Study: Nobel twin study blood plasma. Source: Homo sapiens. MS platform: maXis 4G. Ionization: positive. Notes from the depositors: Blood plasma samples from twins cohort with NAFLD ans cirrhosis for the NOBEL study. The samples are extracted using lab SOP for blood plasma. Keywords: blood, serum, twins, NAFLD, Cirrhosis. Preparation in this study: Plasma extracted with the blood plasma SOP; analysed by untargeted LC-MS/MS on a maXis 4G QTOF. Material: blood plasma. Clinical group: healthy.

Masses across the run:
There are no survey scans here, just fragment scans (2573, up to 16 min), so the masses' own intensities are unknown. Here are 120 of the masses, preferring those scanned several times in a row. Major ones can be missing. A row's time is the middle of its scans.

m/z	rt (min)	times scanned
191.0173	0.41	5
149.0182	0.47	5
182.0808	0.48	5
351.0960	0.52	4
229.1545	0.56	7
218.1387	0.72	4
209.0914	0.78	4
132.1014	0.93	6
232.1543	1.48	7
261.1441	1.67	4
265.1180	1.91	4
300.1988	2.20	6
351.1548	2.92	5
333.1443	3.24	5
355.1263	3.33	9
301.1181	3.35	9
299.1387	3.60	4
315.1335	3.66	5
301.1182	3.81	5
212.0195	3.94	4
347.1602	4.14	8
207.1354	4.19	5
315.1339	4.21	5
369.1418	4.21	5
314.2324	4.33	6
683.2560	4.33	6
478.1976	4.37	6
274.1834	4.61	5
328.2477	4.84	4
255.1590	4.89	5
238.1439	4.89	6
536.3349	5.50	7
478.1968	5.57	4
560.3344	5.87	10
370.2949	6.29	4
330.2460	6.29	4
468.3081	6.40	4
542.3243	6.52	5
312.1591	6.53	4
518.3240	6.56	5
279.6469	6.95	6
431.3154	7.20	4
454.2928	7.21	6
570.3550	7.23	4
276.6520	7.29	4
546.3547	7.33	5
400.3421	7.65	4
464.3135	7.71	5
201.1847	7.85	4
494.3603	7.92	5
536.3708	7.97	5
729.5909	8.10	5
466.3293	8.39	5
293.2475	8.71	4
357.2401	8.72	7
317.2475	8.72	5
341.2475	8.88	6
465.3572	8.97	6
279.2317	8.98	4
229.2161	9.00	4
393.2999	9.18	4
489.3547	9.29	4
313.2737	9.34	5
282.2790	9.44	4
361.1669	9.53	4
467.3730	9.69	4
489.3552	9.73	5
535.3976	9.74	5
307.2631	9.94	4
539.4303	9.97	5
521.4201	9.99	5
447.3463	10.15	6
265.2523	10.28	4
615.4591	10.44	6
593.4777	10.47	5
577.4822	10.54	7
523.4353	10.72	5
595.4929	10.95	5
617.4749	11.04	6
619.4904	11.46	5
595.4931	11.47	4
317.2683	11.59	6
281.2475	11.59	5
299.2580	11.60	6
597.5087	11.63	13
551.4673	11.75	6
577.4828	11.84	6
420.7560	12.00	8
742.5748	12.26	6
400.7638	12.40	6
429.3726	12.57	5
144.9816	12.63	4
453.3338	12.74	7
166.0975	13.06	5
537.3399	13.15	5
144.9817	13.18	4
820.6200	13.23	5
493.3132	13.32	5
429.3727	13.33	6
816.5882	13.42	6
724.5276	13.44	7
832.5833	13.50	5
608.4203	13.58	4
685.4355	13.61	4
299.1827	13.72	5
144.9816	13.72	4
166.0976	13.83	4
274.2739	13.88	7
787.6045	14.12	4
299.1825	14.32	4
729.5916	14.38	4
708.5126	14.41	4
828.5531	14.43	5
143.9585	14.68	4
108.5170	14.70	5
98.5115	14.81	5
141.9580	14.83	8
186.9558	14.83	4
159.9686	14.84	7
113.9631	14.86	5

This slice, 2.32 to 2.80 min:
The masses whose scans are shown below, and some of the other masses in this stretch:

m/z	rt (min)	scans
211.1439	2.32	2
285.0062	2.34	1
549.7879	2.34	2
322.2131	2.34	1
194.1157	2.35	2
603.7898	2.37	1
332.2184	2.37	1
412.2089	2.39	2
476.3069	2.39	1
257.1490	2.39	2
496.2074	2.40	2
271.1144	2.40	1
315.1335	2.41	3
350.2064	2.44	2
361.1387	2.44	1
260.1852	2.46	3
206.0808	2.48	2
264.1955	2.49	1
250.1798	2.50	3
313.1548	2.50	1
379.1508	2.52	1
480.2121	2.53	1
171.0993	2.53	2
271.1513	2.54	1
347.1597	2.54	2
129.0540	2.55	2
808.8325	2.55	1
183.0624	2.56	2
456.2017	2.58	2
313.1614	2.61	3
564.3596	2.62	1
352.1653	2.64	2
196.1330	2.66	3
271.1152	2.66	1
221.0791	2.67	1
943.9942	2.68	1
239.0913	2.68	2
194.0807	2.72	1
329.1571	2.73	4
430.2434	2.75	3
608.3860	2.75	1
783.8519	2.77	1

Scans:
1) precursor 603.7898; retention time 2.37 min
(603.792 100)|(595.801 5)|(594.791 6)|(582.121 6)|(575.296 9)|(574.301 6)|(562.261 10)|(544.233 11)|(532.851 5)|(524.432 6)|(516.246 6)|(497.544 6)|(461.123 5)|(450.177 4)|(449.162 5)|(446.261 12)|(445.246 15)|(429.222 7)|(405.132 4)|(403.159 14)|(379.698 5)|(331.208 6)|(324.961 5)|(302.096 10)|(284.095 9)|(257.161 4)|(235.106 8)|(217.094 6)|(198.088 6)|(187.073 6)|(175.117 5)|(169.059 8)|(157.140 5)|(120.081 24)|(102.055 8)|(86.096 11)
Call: By mass alone: 102.055 C4H8NO2+, 86.096 C5H12N+. Commonly read as 86.096 (leucine or isoleucine immonium), though other structures fit. Formula: undetermined. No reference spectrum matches.

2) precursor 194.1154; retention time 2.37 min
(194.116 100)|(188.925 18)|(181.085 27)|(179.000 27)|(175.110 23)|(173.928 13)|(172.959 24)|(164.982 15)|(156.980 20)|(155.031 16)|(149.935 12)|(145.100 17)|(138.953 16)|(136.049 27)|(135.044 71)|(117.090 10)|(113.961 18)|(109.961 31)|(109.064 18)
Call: By mass alone: 145.100 C11H13+, 117.090 C6H13O2+. Formula: undetermined. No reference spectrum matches.

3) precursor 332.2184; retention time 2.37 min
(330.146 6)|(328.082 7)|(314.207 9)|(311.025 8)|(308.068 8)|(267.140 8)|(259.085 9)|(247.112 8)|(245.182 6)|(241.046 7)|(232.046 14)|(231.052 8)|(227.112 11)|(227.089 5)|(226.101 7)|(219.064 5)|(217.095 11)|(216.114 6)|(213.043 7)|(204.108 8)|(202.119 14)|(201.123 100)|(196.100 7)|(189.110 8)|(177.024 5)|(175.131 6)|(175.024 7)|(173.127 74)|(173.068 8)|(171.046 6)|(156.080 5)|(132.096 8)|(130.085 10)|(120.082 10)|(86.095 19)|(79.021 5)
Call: Ion formula probably C15H30N3O5+.
Candidates for C15H29N3O5 [M+H]+, with the chance of each:
- Ser-Leu-Leu, CC(C)CC(NC(=O)C(CC(C)C)NC(=O)C(N)CO)C(=O)O 22%
- Ser-Ile-Ile, CCC(C)C(NC(=O)C(NC(=O)C(N)CO)C(C)CC)C(=O)O 8%
- Ser-Leu-Ile, CCC(C)C(NC(=O)C(CC(C)C)NC(=O)C(N)CO)C(=O)O 7%
- Ser-Ile-Leu, CCC(C)C(NC(=O)C(N)CO)C(=O)NC(CC(C)C)C(=O)O 5%
- something else 58%
Peak formulas, by exact mass:
- 86.095: C5H12N+
- 156.080: C11H10N+
- 173.127: C8H17N2O2+ loss of C7H13NO3
- 201.123: C9H17N2O3+ loss of C6H13NO2
- 202.119: C8H16N3O3+ loss of C7H14O2
- 314.207: C15H28N3O4+ loss of H2O

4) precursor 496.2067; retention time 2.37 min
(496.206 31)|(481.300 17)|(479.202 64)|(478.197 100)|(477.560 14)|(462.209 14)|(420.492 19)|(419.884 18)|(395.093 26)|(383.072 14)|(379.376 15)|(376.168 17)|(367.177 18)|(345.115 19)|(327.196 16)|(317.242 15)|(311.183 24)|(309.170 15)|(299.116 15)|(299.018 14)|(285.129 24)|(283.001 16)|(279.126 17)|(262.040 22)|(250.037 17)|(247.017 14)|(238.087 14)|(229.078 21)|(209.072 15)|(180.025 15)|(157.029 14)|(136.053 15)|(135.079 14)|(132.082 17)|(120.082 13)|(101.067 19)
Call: Ion formula probably C26H30N3O7+. This scan alone may not settle the call.

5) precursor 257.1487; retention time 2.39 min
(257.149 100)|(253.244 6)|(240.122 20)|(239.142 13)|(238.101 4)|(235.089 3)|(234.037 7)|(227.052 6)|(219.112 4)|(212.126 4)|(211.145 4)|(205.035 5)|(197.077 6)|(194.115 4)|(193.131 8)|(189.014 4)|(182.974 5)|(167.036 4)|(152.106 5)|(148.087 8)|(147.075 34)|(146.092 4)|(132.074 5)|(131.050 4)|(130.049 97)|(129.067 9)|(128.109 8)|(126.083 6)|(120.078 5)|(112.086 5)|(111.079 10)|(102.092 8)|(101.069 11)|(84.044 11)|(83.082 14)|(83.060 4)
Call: Ion formula C12H21N2O4+; adduct and structure open.
Peak formulas, by exact mass:
- 84.044: C4H6NO+ loss of C8H15NO3
- 102.092: C5H12NO+ loss of C7H9NO3
- 111.079: C7H11O+ loss of C5H10N2O3
- 130.049: C5H8NO3+ loss of C7H13NO
- 147.075: C5H11N2O3+ loss of C7H10O
- 152.106: C9H14NO+ loss of C3H7NO3
- 240.122: C12H18NO4+ loss of NH3
- 257.149: C12H21N2O4+ precursor

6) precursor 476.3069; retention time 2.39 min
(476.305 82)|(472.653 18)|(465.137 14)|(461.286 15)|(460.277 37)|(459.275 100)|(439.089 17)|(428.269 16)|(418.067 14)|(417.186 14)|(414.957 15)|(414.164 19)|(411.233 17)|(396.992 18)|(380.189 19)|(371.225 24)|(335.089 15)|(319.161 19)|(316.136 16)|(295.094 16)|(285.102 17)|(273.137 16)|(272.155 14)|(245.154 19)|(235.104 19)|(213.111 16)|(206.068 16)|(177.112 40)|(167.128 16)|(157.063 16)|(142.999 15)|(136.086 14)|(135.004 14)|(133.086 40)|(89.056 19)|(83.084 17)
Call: Ion formula probably C20H46NO11+.

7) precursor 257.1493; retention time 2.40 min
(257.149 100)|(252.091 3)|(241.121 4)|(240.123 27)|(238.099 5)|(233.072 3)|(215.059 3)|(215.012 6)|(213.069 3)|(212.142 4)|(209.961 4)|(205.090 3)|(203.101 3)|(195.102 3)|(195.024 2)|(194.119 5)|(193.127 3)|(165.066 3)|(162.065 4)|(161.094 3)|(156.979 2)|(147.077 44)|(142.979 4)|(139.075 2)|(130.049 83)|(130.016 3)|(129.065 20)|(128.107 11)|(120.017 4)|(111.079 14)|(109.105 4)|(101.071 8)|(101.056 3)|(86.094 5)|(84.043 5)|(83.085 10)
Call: Ion formula C12H21N2O4+; adduct and structure open.
Peak formulas, by exact mass:
- 83.085: C6H11+ loss of C6H10N2O4
- 101.071: C4H9N2O+ loss of C8H12O3
- 111.079: C7H11O+ loss of C5H10N2O3
- 128.107: C7H14NO+ loss of C5H7NO3
- 129.065: C5H9N2O2+ loss of C7H12O2
- 130.049: C5H8NO3+ loss of C7H13NO
- 147.077: C5H11N2O3+ loss of C7H10O
- 195.102: C11H15O3+ loss of CH6N2O
- 240.123: C12H18NO4+ loss of NH3
- 257.149: C12H21N2O4+ precursor

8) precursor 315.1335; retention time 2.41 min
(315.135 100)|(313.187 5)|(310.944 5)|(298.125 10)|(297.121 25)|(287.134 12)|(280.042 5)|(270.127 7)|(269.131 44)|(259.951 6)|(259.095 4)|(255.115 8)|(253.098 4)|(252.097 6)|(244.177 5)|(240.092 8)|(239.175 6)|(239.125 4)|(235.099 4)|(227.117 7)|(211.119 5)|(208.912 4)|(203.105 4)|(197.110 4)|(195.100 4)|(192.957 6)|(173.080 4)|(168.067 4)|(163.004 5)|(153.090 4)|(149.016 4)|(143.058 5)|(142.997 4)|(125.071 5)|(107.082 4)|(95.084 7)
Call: Mass differences fit H2O to 297.121. Formula: undetermined. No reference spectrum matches.

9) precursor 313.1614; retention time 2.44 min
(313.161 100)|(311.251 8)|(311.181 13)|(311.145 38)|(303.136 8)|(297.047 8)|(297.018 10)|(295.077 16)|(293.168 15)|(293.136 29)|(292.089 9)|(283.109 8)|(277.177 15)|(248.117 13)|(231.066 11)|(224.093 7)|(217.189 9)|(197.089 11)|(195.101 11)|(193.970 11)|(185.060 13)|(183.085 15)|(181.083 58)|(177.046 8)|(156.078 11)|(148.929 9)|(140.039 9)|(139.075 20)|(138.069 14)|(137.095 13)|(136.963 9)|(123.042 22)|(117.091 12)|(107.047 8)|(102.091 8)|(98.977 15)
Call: By mass alone: 137.095 C9H13O+, 117.091 C6H13O2+, 102.091 C5H12NO+. Formula: undetermined. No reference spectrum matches.

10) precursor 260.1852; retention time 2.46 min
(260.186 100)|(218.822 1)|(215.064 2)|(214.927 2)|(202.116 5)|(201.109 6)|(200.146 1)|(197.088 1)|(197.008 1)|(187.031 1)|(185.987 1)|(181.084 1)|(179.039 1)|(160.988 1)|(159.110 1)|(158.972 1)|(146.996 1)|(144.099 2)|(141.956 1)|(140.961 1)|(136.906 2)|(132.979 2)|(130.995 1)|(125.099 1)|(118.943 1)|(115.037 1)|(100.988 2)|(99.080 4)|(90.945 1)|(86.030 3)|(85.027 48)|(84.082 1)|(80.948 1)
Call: By mass alone: 99.080 C6H11O+, 85.027 C4H5O2+. Candidate ion formulas, none certain: C13H26NO4+, score 0.11. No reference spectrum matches.

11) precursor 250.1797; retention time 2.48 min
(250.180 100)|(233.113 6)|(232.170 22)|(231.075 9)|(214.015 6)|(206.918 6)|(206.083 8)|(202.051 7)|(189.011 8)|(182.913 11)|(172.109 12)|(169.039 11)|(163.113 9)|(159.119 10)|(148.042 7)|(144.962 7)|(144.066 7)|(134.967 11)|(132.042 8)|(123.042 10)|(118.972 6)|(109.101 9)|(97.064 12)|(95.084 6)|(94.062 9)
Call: Ion formula C15H24NO2+; adduct and structure open.

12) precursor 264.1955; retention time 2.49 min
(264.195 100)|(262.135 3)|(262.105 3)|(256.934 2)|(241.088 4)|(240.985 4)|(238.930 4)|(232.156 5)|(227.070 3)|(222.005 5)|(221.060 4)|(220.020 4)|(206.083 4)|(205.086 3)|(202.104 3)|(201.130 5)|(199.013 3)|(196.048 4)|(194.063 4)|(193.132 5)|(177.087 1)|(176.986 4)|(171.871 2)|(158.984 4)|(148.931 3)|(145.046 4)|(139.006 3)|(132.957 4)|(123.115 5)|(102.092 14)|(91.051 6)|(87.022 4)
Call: Likely formula C16H25NO2 ([M+H]+, ion C16H26NO2+).

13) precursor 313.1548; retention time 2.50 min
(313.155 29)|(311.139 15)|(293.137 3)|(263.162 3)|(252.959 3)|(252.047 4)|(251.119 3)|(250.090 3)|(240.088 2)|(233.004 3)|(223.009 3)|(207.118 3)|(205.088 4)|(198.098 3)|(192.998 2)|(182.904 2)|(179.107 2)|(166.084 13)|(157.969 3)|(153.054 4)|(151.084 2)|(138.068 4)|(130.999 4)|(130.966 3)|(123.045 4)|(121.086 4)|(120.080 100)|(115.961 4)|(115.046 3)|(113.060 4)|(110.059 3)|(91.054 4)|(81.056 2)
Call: [M+H]+ of C18H20N2O3; a weak lead is Phe-Phe, NC(Cc1ccccc1)C(=O)NC(Cc1ccccc1)C(=O)O or something close to it.
Peak formulas, by exact mass:
- 113.060: C6H9O2+
- 120.080: C8H10N+ loss of C10H11NO3
- 153.054: C8H9O3+ loss of C10H12N2
- 313.155: C18H21N2O3+ precursor

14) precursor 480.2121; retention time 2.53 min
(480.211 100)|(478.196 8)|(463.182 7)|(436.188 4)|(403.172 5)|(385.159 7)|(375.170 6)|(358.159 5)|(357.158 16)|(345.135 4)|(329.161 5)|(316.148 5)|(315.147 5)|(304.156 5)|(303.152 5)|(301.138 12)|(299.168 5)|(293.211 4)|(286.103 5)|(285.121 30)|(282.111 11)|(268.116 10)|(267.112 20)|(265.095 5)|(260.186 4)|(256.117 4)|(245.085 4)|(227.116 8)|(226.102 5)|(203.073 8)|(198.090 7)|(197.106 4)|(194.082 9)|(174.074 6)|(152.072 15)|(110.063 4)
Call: Ion formula probably C26H30N3O6+.
Peak formulas, by exact mass:
- 194.082: C13H10N2+•
- 197.106: C13H13N2+
- 198.090: C13H12NO+
- 226.102: C6H16N3O6+
- 227.116: C14H15N2O+
- 256.117: C12H18NO5+
- 260.186: C16H24N2O+•
- 265.095: C16H13N2O2+
- 267.112: C16H15N2O2+
- 282.111: C17H16NO3+ loss of C9H14N2O3
- 285.121: C16H17N2O3+ loss of C10H13NO3
- 286.103: C11H16N3O6+ loss of C15H14
- 301.138: C13H21N2O6+ loss of C13H9N
- 304.156: C20H20N2O+•
- 315.147: C21H19N2O+ loss of C5H11NO5
- 316.148: C13H22N3O6+ loss of C13H8
- 329.161: C19H23NO4+•
- 345.135: C22H19NO3+•
- 357.158: C23H21N2O2+ loss of C3H9NO4
- 375.170: C23H23N2O3+ loss of C3H7NO3
- 403.172: C20H25N3O6+•
- 480.211: C26H30N3O6+ precursor

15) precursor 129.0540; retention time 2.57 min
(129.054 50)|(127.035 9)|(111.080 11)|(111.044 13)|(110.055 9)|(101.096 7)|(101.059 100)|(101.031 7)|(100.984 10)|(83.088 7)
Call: Ion formula C6H9O3+; adduct and structure open. This scan alone may not settle the call.
Candidates for C6H10O4 [M+H-H2O]+, with the chance of each:
- Monomethyl glutaric acid, COC(=O)CCCC(=O)O 25%
- adipic acid, O=C(O)CCCCC(=O)O 8%
- 2-Methylglutaric acid, CC(CCC(=O)O)C(=O)O 3%
- something else 64%
Peak formulas, by exact mass:
- 101.059: C5H9O2+ loss of CO
- 111.044: C6H7O2+ loss of H2O
- 129.054: C6H9O3+ precursor

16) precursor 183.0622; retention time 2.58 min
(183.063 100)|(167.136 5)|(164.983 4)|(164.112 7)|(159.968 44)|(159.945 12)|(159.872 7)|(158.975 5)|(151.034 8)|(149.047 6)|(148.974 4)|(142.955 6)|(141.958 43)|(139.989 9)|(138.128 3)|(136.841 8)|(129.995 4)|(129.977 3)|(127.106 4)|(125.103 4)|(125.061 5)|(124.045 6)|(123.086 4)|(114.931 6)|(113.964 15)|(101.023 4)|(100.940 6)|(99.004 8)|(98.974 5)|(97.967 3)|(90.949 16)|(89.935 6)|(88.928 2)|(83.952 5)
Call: Reads as inorganic or metal-containing ion. This scan alone may not settle the call.

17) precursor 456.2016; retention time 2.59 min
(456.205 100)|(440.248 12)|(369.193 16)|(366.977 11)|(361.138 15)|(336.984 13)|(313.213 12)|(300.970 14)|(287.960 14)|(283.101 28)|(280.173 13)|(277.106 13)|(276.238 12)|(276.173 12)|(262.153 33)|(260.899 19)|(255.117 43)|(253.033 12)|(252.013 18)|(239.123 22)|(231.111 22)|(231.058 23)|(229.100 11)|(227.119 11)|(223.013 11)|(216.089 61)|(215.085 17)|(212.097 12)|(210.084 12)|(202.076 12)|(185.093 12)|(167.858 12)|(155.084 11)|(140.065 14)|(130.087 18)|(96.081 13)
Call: By mass alone: 155.084 C12H11+, 96.081 C6H10N+. Formula: undetermined. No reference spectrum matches.

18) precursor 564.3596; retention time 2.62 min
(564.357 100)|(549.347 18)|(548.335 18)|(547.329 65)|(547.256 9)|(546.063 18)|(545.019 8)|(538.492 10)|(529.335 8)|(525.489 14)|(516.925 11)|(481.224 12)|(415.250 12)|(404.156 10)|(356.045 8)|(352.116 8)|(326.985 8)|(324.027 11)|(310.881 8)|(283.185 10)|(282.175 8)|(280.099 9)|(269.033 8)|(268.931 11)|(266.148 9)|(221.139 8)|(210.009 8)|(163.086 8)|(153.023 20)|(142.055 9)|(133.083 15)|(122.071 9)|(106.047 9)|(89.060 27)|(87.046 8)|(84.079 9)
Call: Ion formula C24H54NO13+; adduct and structure open. This scan alone may not settle the call.

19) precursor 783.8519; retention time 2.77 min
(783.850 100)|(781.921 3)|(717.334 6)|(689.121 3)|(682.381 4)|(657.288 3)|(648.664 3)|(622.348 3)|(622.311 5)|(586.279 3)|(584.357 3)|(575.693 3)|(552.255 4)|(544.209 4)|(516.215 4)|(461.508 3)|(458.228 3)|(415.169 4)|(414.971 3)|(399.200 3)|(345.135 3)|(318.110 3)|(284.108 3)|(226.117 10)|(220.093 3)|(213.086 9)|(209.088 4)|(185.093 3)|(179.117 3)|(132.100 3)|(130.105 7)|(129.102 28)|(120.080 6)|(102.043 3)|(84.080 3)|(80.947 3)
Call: By mass alone: 129.102 C6H13N2O+, 120.080 C8H10N+, 84.080 C5H10N+. Commonly read as 120.080 (phenylalanine immonium), though other structures fit. Formula: undetermined. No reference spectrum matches.

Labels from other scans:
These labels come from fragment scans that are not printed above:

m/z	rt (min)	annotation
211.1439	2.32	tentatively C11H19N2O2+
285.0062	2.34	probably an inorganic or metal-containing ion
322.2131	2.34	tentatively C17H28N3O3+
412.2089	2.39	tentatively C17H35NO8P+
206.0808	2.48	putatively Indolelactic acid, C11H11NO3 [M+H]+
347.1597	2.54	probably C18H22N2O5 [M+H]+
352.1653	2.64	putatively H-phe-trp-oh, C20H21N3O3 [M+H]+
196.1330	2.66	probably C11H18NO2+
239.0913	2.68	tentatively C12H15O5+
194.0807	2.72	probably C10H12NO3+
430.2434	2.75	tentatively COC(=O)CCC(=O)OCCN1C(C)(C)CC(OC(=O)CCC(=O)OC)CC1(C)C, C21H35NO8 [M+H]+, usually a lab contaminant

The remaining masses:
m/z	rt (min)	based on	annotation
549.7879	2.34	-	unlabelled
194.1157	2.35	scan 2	unlabelled
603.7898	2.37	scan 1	unlabelled
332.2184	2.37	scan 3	tentatively C15H30N3O5+
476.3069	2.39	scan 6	tentatively C20H46NO11+
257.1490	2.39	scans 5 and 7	C12H21N2O4+
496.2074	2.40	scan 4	tentatively C26H30N3O7+
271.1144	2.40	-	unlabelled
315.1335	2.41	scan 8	unlabelled
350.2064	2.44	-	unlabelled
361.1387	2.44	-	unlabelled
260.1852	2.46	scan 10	unlabelled
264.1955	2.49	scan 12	probably C16H25NO2 [M+H]+
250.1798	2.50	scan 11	probably C15H24NO2+
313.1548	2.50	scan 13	tentatively Phe-Phe or an isomer, C18H20N2O3 [M+H]+
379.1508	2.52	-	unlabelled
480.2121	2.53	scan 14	tentatively C26H30N3O6+
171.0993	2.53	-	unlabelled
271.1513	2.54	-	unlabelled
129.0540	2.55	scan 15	probably C6H9O3+
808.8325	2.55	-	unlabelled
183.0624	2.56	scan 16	probably an inorganic or metal-containing ion
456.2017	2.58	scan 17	unlabelled
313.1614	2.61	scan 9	unlabelled
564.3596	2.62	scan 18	probably C24H54NO13+
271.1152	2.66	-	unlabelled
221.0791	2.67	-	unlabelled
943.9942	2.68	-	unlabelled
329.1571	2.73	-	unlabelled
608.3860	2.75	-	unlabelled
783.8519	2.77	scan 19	unlabelled